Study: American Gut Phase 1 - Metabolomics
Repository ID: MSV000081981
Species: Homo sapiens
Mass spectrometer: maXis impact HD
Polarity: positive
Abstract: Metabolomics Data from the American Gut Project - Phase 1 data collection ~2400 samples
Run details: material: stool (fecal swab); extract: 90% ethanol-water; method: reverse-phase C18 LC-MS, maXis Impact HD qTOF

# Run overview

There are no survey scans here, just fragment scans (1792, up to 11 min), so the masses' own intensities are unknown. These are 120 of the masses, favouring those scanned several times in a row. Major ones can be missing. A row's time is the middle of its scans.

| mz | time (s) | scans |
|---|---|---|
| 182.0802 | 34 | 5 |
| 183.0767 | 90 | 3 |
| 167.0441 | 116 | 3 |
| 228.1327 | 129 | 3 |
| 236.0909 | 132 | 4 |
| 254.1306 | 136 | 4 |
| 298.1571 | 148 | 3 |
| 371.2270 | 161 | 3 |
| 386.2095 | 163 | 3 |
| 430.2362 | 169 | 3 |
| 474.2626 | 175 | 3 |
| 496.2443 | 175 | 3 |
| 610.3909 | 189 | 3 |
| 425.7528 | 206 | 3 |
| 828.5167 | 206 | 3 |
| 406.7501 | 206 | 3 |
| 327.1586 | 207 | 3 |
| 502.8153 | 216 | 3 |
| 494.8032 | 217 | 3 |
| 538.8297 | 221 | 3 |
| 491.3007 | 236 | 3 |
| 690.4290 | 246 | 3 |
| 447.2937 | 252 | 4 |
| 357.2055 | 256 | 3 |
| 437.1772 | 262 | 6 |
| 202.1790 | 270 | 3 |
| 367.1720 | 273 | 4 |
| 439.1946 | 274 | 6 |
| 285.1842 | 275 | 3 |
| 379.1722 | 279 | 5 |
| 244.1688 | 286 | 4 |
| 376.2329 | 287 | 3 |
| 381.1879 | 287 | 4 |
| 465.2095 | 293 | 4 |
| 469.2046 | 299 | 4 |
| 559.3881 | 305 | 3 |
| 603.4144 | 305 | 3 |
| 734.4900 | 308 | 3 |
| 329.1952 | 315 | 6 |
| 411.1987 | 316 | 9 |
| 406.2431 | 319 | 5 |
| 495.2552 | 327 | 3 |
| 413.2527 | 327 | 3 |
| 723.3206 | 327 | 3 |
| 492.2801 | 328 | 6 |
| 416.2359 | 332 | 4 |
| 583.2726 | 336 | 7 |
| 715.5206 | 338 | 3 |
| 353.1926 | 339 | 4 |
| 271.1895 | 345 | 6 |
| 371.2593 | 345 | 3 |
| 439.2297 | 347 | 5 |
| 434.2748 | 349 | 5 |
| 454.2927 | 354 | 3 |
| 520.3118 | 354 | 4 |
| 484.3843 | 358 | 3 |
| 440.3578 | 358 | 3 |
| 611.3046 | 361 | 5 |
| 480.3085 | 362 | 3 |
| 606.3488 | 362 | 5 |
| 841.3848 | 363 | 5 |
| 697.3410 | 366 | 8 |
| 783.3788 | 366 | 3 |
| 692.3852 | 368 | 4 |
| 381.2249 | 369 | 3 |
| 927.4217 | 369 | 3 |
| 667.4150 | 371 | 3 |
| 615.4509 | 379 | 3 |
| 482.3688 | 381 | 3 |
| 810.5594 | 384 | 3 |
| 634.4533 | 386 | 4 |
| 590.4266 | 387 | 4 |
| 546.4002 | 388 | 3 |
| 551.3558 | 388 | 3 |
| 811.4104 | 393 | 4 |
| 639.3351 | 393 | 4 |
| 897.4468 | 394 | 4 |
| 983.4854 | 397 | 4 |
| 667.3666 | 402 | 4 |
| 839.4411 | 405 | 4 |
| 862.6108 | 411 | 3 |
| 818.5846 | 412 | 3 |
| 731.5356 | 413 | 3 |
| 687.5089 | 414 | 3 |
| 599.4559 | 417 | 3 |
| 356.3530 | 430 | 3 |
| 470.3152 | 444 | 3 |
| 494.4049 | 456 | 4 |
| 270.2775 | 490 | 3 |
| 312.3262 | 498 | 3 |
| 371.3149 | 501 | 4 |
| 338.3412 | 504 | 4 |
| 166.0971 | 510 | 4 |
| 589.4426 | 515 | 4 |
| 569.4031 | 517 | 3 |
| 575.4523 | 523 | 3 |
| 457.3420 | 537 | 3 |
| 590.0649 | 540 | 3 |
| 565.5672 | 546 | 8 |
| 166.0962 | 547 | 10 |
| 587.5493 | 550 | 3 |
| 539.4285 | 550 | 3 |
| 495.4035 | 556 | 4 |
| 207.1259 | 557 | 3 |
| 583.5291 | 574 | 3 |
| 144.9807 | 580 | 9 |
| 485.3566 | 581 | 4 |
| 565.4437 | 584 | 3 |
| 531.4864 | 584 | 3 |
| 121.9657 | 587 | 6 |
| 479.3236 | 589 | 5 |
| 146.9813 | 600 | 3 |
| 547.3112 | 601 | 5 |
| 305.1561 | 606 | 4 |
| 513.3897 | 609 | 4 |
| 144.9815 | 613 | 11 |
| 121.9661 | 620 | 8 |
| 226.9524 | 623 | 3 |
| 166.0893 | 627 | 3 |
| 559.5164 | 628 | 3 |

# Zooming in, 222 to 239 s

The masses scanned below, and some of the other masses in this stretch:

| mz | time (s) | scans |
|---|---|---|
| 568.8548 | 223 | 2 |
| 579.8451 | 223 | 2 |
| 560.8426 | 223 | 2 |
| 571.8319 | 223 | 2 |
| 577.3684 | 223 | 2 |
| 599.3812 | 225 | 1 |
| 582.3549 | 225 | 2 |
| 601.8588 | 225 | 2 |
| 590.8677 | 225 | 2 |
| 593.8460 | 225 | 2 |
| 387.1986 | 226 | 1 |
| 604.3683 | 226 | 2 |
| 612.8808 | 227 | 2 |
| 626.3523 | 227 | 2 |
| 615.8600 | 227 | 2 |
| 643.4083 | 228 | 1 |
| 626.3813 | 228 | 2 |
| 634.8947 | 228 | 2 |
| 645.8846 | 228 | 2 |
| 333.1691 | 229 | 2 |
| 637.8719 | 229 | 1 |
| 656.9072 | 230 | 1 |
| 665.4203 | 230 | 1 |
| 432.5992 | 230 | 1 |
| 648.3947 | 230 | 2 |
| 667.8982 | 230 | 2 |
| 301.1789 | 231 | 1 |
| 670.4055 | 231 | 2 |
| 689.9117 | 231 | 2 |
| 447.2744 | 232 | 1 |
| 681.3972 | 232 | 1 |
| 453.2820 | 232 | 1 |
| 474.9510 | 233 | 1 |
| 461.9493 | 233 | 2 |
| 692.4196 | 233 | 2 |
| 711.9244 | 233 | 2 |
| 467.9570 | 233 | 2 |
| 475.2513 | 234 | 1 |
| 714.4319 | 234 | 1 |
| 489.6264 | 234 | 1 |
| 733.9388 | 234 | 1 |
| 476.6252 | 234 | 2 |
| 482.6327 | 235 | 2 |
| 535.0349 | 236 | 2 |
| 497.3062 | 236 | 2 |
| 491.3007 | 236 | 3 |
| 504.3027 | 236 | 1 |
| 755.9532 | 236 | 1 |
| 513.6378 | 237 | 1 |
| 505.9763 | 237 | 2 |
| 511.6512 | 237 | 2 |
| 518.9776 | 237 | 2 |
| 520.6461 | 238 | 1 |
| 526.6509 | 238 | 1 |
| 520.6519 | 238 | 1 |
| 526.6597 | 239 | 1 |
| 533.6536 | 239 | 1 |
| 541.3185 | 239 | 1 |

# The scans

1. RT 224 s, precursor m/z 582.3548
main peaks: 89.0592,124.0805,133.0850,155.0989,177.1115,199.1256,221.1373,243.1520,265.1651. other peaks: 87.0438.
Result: Fragments with one fitting formula: 89.0592 C4H9O2+, 87.0438 C4H7O2+.

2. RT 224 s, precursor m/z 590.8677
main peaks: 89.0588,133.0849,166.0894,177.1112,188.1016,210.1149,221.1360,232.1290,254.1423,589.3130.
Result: Fragments with one fitting formula: 89.0588 C4H9O2+.

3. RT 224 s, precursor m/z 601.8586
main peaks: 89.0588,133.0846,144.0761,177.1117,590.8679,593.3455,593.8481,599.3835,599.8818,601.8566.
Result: Fragments with one fitting formula: 89.0588 C4H9O2+.

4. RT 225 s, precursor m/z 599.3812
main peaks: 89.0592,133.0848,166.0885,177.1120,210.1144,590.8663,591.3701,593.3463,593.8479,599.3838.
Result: Fragments with one fitting formula: 89.0592 C4H9O2+.

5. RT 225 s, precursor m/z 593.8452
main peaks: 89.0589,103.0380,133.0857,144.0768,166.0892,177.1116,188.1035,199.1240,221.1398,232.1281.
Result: Fragments with one fitting formula: 133.0857 C6H13O3+, 103.0380 C4H7O3+, 89.0589 C4H9O2+.

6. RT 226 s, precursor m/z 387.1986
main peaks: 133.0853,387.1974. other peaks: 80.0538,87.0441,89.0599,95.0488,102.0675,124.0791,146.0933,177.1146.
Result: Best ion formula, uncertain: C17H32NaO8+. This ion alone may not settle the call.

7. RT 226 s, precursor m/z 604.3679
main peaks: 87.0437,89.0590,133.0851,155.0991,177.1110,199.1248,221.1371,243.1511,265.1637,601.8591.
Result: Ion formula C30H54NO11+; adduct and structure open. This scan alone may not settle the call. Confidence 0.92.
Peaks:
  m/z 265.1637 C12H25O6+
  m/z 221.1371 C10H21O5+
  m/z 133.0851 C6H13O3+
  m/z 89.0590 C4H9O2+
  m/z 87.0437 C4H7O2+

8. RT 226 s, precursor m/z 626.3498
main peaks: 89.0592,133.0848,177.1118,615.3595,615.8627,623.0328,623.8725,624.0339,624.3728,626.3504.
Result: Fragments with one fitting formula: 89.0592 C4H9O2+.

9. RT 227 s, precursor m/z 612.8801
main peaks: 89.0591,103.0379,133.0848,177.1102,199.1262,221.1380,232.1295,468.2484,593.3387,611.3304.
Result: Fragments with one fitting formula: 103.0379 C4H7O3+, 89.0591 C4H9O2+.

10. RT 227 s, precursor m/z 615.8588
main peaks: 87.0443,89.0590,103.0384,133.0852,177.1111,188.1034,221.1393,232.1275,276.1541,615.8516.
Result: Fragments with one fitting formula: 103.0384 C4H7O3+, 89.0590 C4H9O2+, 87.0443 C4H7O2+.

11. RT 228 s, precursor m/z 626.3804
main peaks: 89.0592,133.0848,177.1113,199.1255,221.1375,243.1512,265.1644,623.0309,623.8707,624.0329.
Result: Fragments with one fitting formula: 89.0592 C4H9O2+.

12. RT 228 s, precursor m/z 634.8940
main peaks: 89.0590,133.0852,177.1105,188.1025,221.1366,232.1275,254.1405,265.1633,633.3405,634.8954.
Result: Fragments with one fitting formula: 89.0590 C4H9O2+.

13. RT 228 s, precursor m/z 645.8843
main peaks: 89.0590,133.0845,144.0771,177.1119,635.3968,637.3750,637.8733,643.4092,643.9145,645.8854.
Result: Fragments with one fitting formula: 89.0590 C4H9O2+.

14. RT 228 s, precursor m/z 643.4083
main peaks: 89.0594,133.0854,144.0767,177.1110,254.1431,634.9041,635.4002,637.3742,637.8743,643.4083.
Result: Best ion formula, uncertain: C34H59O11+. This scan alone may not settle the call.

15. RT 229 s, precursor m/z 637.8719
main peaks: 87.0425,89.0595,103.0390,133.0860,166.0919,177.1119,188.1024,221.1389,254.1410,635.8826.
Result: Fragments with one fitting formula: 133.0860 C6H13O3+, 103.0390 C4H7O3+, 89.0595 C4H9O2+.

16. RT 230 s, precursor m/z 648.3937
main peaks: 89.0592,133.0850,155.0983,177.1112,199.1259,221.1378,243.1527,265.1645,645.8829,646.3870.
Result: Best ion formula, uncertain: C32H58NO12+. This scan alone may not settle the call. Confidence 0.79.
Peaks:
  m/z 265.1645 C12H25O6+
  m/z 221.1378 C10H21O5+
  m/z 133.0850 C6H13O3+
  m/z 89.0592 C4H9O2+

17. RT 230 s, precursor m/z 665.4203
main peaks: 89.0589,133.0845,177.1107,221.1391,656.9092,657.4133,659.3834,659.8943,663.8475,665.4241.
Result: Fragments with one fitting formula: 89.0589 C4H9O2+.

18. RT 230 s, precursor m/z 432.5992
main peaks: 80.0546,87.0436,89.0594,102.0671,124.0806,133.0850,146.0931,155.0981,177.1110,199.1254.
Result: Fragments with one fitting formula: 89.0594 C4H9O2+, 87.0436 C4H7O2+.

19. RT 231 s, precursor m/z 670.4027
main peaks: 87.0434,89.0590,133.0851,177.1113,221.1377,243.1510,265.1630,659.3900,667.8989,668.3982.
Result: Fragments with one fitting formula: 89.0590 C4H9O2+, 87.0434 C4H7O2+.

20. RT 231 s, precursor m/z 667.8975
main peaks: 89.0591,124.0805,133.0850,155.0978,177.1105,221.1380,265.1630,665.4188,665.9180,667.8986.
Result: Fragments with one fitting formula: 89.0591 C4H9O2+.

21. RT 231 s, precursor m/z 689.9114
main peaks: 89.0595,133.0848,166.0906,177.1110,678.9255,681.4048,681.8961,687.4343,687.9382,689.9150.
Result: Fragments with one fitting formula: 89.0595 C4H9O2+.

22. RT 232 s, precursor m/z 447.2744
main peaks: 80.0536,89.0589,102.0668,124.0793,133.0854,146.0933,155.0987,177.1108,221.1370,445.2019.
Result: Best ion formula, uncertain: C26H39O6+. This ion alone may not settle the call. Confidence 0.78.

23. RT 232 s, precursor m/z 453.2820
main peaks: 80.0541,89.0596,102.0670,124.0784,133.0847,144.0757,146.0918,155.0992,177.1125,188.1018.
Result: Fragments with one fitting formula: 144.0757 C5H10N3O2+, 89.0596 C4H9O2+.

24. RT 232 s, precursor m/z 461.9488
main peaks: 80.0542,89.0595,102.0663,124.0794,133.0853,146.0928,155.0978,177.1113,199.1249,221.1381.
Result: Fragments with one fitting formula: 89.0595 C4H9O2+.

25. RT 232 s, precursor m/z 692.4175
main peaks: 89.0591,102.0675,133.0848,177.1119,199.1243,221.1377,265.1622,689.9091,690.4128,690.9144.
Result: Best ion formula, uncertain: C34H62NO13+. This scan alone may not settle the call. Confidence 0.76.
Peaks:
  m/z 265.1622 C12H25O6+
  m/z 221.1377 C10H21O5+
  m/z 133.0848 C6H13O3+
  m/z 89.0591 C4H9O2+

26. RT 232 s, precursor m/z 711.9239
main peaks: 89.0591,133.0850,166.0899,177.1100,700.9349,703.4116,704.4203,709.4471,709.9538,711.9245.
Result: Fragments with one fitting formula: 89.0591 C4H9O2+.

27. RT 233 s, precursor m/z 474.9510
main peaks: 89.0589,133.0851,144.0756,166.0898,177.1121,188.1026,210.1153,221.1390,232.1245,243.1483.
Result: Fragments with one fitting formula: 144.0756 C5H10N3O2+, 89.0589 C4H9O2+.

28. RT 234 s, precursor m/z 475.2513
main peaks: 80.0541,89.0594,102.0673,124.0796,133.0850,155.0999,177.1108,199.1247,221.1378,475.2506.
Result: Ion C21H40NaO10+, likely [M+Na]+ of C21H40O10; structure open. This ion alone may not settle the call. Confidence 0.76.
Peaks:
  m/z 475.2506 C21H40NaO10+ (precursor)
  m/z 221.1378 C10H21O5+
  m/z 133.0850 C6H13O3+
  m/z 89.0594 C4H9O2+

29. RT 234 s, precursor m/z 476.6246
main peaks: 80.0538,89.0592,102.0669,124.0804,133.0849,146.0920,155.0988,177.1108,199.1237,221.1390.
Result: Fragments with one fitting formula: 89.0592 C4H9O2+.

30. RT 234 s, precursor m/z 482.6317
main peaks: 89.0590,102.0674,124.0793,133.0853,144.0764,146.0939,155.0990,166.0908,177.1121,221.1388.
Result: Fragments with one fitting formula: 89.0590 C4H9O2+.

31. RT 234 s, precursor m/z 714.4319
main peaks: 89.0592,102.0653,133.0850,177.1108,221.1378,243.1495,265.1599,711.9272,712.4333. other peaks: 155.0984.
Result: Fragments with one fitting formula: 102.0653 C3H8N3O+, 89.0592 C4H9O2+.

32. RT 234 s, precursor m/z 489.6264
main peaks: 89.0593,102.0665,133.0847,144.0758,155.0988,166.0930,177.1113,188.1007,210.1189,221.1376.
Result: Fragments with one fitting formula: 144.0758 C5H10N3O2+, 89.0593 C4H9O2+.

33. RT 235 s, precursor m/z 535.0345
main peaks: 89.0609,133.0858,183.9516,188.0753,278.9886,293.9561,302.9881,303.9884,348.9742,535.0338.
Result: Fragments with one fitting formula: 133.0858 C6H13O3+. Tentative formulas, best first: C14H21N2O16P2+, score 0.12.

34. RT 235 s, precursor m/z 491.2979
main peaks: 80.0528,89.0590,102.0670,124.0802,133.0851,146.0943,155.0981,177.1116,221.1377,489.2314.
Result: Fragments with one fitting formula: 89.0590 C4H9O2+.

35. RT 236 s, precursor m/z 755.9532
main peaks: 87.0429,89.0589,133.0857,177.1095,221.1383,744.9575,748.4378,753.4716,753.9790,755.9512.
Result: Fragments with one fitting formula: 133.0857 C6H13O3+, 89.0589 C4H9O2+, 87.0429 C4H7O2+.

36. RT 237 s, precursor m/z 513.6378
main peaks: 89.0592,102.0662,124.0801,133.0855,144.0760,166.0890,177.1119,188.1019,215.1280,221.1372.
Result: Fragments with one fitting formula: 133.0855 C6H13O3+, 89.0592 C4H9O2+.

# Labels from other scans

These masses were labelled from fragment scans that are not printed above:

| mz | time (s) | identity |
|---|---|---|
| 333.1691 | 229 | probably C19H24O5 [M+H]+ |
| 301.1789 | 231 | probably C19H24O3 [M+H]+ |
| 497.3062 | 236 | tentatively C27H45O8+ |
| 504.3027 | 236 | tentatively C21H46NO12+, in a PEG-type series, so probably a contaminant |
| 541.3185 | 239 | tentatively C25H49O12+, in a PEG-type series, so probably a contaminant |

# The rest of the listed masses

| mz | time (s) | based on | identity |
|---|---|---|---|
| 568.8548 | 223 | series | likely a PEG-type polymer or detergent, in a series with steps of C2H4O |
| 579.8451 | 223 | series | likely a PEG-type polymer or detergent, in a series with steps of C2H4O |
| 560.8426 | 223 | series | likely a PEG-type polymer or detergent, in a series with steps of C2H4O |
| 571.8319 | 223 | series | likely a PEG-type polymer or detergent, in a series with steps of C2H4O |
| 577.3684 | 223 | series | likely a PEG-type polymer or detergent, in a series with steps of C2H4O |
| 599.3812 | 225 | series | likely a PEG-type polymer or detergent, in a series with steps of C2H4O |
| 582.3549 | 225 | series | likely a PEG-type polymer or detergent, in a series with steps of C2H4O |
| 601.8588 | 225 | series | likely a PEG-type polymer or detergent, in a series with steps of C2H4O |
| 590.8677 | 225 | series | likely a PEG-type polymer or detergent, in a series with steps of C2H4O |
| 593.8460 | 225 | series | likely a PEG-type polymer or detergent, in a series with steps of C2H4O |
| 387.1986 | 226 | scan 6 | tentatively C17H32NaO8+ |
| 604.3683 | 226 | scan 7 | probably C30H54NO11+, in a PEG-type series, so probably a contaminant |
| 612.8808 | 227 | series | likely a PEG-type polymer or detergent, in a series with steps of C2H4O |
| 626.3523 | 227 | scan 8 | unknown |
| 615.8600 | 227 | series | likely a PEG-type polymer or detergent, in a series with steps of C2H4O |
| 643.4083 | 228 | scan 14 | tentatively C34H59O11+, in a PEG-type series, so probably a contaminant |
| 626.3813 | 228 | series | likely a PEG-type polymer or detergent, in a series with steps of C2H4O |
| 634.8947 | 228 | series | likely a PEG-type polymer or detergent, in a series with steps of C2H4O |
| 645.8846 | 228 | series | likely a PEG-type polymer or detergent, in a series with steps of C2H4O |
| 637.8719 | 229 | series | likely a PEG-type polymer or detergent, in a series with steps of C2H4O |
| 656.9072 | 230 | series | likely a PEG-type polymer or detergent, in a series with steps of C2H4O |
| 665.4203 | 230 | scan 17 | unknown |
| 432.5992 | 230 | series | likely a PEG-type polymer or detergent, in a series with steps of C2H4O |
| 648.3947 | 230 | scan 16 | tentatively C32H58NO12+, in a PEG-type series, so probably a contaminant |
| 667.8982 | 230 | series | likely a PEG-type polymer or detergent, in a series with steps of C2H4O |
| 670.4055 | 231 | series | likely a PEG-type polymer or detergent, in a series with steps of C2H4O |
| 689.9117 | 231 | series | likely a PEG-type polymer or detergent, in a series with steps of C2H4O |
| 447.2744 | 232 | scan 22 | tentatively C26H39O6+, in a PEG-type series, so probably a contaminant |
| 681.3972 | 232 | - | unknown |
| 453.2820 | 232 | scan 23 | unknown |
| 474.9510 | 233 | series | likely a PEG-type polymer or detergent, in a series with steps of C2H4O |
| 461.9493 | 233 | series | likely a PEG-type polymer or detergent, in a series with steps of C2H4O |
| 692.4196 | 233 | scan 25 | tentatively C34H62NO13+, in a PEG-type series, so probably a contaminant |
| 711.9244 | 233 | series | likely a PEG-type polymer or detergent, in a series with steps of C2H4O |
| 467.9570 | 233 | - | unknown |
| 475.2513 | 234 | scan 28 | probably C21H40O10 [M+Na]+ |
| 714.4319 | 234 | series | likely a PEG-type polymer or detergent, in a series with steps of C2H4O |
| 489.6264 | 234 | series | likely a PEG-type polymer or detergent, in a series with steps of C2H4O |
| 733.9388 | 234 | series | likely a PEG-type polymer or detergent, in a series with steps of C2H4O |
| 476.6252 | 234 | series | likely a PEG-type polymer or detergent, in a series with steps of C2H4O |
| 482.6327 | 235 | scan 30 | unknown |
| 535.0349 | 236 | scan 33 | unknown |
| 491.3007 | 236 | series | likely a PEG-type polymer or detergent, in a series with steps of C2H4O |
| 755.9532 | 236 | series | likely a PEG-type polymer or detergent, in a series with steps of C2H4O |
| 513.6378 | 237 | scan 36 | unknown |
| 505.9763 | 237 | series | likely a PEG-type polymer or detergent, in a series with steps of C2H4O |
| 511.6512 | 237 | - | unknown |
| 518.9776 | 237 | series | likely a PEG-type polymer or detergent, in a series with steps of C2H4O |
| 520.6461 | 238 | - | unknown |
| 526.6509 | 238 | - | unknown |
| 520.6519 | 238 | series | likely a PEG-type polymer or detergent, in a series with steps of C2H4O |
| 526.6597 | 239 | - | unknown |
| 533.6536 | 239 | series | likely a PEG-type polymer or detergent, in a series with steps of C2H4O |